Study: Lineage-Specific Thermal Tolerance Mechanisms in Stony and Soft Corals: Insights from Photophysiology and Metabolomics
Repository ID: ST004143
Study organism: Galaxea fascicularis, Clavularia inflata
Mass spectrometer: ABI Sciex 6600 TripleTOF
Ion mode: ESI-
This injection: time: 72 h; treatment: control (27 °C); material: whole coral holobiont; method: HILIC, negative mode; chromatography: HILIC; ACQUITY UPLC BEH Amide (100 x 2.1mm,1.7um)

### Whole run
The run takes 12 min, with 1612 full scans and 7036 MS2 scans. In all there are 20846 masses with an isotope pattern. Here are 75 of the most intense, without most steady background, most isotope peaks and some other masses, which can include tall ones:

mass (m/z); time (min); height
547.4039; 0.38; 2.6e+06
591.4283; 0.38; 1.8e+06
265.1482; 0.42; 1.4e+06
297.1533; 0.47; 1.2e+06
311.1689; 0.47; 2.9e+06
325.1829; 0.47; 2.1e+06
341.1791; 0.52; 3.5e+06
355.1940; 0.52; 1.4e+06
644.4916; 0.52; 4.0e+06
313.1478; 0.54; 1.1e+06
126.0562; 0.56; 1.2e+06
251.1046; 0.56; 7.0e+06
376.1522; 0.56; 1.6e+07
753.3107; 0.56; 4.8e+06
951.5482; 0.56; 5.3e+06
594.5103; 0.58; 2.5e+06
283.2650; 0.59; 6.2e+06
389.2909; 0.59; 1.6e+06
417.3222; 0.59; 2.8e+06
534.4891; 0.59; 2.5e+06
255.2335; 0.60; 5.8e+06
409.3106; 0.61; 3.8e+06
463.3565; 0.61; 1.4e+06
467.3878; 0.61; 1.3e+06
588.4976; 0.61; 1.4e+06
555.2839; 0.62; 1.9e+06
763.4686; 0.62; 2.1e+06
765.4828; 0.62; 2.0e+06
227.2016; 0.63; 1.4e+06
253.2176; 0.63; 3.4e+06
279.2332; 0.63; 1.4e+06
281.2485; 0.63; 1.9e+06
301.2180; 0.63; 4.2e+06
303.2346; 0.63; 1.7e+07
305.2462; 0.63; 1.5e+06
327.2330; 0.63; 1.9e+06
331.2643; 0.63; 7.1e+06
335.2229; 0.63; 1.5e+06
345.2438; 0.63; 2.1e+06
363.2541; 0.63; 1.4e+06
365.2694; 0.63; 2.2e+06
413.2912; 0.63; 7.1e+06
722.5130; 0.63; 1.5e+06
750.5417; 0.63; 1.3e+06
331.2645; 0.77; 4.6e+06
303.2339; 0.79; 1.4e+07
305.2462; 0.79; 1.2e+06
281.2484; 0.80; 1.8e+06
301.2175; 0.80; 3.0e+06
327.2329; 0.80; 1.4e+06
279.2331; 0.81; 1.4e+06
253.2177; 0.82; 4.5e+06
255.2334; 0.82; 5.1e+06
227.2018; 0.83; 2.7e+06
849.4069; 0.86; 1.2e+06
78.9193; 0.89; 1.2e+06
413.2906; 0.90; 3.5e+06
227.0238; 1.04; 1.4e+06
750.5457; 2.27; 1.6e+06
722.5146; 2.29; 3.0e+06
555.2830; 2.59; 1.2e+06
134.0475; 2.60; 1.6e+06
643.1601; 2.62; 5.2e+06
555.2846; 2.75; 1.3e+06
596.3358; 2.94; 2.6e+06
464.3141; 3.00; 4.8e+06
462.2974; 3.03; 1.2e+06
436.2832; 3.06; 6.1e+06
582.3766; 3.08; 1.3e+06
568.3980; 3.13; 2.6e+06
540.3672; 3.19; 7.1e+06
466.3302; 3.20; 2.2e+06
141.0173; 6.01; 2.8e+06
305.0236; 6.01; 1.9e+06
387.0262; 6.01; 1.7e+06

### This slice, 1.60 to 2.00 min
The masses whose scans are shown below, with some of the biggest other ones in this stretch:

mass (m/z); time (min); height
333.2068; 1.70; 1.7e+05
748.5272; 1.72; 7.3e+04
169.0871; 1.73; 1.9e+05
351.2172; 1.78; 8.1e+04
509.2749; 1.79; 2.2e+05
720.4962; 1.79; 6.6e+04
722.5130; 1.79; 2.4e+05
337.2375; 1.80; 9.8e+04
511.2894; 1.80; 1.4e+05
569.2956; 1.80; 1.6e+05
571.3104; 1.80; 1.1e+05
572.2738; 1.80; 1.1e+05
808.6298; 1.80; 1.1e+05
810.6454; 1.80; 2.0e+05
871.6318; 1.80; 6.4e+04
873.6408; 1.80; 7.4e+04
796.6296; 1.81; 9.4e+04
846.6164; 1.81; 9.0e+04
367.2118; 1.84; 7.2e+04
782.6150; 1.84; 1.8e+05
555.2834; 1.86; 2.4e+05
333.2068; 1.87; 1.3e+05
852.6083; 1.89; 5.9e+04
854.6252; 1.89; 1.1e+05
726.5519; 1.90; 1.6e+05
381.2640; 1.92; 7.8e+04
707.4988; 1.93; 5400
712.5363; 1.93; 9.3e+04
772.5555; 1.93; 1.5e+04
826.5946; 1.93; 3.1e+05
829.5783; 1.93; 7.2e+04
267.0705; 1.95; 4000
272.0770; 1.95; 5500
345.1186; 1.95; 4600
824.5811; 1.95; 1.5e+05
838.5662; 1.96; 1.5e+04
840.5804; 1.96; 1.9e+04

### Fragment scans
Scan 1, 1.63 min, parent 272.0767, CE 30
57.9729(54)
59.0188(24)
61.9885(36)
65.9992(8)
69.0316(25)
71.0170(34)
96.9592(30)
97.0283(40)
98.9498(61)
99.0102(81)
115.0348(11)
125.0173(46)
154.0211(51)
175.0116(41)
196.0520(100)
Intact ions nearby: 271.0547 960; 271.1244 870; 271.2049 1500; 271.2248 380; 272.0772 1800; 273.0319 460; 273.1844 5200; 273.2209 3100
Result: Tentative composition C11H14NO7-. This scan alone may not settle the call. Some main peaks are unassigned, so the spectrum may be mixed.

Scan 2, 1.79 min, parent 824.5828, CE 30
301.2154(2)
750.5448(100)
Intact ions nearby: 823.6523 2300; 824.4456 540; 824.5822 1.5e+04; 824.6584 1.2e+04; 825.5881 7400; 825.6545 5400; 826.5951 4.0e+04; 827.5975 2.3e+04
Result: Ion formula C46H83NO9P-; adduct and structure open. Likely class: Glycerophospholipids.
Peaks:
  750.5448 = C43H77NO7P-

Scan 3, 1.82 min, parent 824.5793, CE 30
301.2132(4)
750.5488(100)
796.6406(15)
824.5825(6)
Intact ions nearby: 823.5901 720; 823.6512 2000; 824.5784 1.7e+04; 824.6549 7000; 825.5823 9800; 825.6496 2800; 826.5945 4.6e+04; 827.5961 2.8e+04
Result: Ion formula C46H83NO9P-; adduct and structure open.

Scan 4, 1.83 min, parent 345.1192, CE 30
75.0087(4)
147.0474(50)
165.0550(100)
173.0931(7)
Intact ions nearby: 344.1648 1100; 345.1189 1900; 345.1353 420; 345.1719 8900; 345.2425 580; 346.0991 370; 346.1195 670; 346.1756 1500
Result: Tentatively aucubin, OCC1=CC(O)C2C=COC(OC3OC(CO)C(O)C(O)C3O)C12 or a related isomer (C15H22O9, [M-H]-). The spectrum may be mixed.
Peaks:
  165.0550 = C9H9O3-
Ranked candidates for C15H22O9 [M-H]-:
  aucubin, OCC1=CC(O)C2C=COC(OC3OC(CO)C(O)C(O)C3O)C12 45%
  not listed 55%

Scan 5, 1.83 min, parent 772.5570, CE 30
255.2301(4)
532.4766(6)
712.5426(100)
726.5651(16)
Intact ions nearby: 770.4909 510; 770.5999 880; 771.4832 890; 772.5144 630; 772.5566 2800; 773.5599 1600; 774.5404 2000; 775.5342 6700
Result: Tentative composition C42H78NO11-. This scan alone may not settle the call.

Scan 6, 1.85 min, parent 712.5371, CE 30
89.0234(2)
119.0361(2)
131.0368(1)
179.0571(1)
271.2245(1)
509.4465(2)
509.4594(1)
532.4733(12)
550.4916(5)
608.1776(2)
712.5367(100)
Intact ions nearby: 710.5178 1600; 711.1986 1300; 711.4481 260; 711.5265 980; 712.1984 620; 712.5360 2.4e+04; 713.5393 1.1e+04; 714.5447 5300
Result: Likely formula C40H75NO9 ([M-H]-, ion C40H74NO9-). Likely class: Sphingolipids.
Peaks:
  712.5367 = C40H74NO9- precursor
  532.4733 = C34H62NO3-
  509.4594 = C32H61O4-
  179.0571 = C6H11O6-
  89.0234 = C3H5O3-

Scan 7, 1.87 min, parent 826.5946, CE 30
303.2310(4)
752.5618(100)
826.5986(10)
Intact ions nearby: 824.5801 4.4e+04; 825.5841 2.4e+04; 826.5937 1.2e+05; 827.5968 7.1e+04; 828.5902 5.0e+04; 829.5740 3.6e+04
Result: Ion formula C46H85NO9P-; adduct and structure open. Likely class: Glycerophospholipids.
Peaks:
  826.5986 = C46H85NO9P- precursor
  752.5618 = C43H79NO7P-

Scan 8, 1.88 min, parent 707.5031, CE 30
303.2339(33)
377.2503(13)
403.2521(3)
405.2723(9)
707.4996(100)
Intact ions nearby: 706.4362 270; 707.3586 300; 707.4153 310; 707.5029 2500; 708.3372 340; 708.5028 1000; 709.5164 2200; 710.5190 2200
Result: A weak lead: PA O-38:5, C41H73O7P, [M-H]-. This scan alone may not settle the call.
Peaks:
  707.4996 = C41H72O7P- precursor
  377.2503 = C26H33O2-
  303.2339 = C20H31O2-

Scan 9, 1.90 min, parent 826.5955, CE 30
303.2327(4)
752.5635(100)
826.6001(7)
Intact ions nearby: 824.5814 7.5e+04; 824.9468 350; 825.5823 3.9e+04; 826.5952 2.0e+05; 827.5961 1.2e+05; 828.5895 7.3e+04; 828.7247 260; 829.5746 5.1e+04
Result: Lipid PC O-36:4 (C44H82NO7P, [M+CH3COO]-); chains and positions are not fixed.
Peaks:
  826.6001 = C46H85NO9P- precursor
  752.5635 = C43H79NO7P-
  303.2327 = C20H31O2-

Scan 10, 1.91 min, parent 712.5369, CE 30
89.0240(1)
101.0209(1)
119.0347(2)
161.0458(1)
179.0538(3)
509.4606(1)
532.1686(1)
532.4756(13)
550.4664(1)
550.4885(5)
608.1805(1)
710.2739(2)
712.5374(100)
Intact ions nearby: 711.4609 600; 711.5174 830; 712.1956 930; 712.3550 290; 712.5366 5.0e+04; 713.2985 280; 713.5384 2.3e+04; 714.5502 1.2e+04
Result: Tentative composition C40H74NO9-. This scan alone may not settle the call.
Peaks:
  712.5374 = C40H74NO9- precursor
  550.4664 = C30H64NO7-
  532.4756 = C34H62NO3-
  161.0458 = C6H9O5-
  119.0347 = C4H7O4-
  89.0240 = C3H5O3-

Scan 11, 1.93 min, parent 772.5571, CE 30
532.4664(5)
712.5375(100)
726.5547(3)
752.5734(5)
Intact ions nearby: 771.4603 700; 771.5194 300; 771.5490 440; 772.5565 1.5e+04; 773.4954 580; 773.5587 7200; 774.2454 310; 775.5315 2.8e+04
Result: Comes out with scan 6, and the two masses fit one molecule, C40H75NO9, as [M-H]- there and [M+CH3COO]- here. The ion is then C42H78NO11-.
Peaks:
  712.5375 = C40H74NO9-

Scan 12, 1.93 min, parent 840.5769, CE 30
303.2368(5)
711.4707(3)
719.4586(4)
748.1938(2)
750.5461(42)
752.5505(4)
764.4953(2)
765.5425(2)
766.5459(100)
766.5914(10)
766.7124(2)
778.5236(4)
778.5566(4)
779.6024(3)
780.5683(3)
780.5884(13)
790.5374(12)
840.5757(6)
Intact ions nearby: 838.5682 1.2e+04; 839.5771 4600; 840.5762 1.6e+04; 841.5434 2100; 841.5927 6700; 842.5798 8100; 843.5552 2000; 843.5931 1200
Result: Tentative composition C46H83NO10P-. This scan alone may not settle the call.

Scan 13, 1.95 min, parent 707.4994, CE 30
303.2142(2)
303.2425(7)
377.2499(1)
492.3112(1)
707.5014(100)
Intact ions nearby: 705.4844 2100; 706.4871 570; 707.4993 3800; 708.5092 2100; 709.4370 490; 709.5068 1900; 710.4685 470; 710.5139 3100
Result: Tentative composition C41H72O7P-. This scan alone may not settle the call.

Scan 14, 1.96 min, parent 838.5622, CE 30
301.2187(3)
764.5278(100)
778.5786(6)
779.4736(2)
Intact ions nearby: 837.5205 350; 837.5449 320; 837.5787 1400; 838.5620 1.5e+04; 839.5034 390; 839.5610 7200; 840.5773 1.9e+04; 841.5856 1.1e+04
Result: Tentative composition C46H81NO10P-. This scan alone may not settle the call.

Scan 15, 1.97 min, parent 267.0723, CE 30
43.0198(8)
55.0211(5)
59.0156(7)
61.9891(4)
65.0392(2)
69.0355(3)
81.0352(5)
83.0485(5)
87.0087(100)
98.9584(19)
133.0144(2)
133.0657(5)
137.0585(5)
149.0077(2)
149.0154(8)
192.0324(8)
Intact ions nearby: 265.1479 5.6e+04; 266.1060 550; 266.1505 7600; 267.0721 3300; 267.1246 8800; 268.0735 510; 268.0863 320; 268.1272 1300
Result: Losses from the precursor: C6H12O6 to 87.0087. By mass alone: 87.0087 C3H3O3-, 43.0198 C2H3O-. Candidate ion formulas, none certain: C10H19O4S2-, score 0.23. The spectrum may be mixed.

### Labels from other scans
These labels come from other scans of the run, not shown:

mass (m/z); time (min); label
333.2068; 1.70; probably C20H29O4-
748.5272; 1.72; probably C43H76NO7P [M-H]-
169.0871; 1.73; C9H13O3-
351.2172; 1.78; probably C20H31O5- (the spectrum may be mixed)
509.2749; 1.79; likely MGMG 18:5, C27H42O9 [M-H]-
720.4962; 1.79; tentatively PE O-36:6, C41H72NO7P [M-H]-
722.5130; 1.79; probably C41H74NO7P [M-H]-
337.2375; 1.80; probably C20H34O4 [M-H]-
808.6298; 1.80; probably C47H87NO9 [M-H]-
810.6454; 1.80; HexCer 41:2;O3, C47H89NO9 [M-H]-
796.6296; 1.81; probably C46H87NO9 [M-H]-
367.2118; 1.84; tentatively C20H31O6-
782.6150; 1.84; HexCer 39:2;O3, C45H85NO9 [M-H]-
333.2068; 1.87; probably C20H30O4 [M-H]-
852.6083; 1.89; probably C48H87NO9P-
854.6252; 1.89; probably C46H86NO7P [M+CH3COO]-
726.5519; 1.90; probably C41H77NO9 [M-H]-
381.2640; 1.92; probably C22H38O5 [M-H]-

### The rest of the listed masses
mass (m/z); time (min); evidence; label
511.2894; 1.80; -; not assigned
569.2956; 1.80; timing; probably [M+CH3COO]- of the molecule that gives 509.2749 (likely MGMG 18:5)
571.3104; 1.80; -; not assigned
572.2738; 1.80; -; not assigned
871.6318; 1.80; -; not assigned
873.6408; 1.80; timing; probably [M+NO3]- of the molecule that gives 810.6454 (HexCer 41:2;O3)
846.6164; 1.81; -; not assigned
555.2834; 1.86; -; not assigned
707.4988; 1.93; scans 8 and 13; tentatively PA O-38:5, C41H73O7P [M-H]-
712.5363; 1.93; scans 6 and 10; probably C40H75NO9 [M-H]-
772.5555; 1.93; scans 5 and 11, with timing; probably [M+CH3COO]- of the molecule that gives 712.5363 (C40H75NO9)
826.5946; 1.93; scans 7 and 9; PC O-36:4, C44H82NO7P [M+CH3COO]-
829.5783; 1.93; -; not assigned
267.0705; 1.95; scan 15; not assigned
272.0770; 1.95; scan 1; tentatively C11H14NO7- (the spectrum may be mixed)
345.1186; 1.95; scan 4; tentatively aucubin or an isomer, C15H22O9 [M-H]- (the spectrum may be mixed)
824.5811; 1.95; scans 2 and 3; C46H83NO9P-
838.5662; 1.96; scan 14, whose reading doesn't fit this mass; not assigned
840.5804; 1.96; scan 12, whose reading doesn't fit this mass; not assigned

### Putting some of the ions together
- At 1.79 min, 2 masses probably come from one molecule, likely MGMG 18:5 (C27H42O9): 509.2749 [M-H]- and 569.2956 [M+CH3COO]-.
- At 1.80 min, 2 masses probably come from one molecule, HexCer 41:2;O3 (C47H89NO9): 810.6454 [M-H]- and 873.6408 [M+NO3]-.
- At 1.93 min, 2 masses probably come from one molecule, C40H75NO9: 712.5363 [M-H]- and 772.5555 [M+CH3COO]-.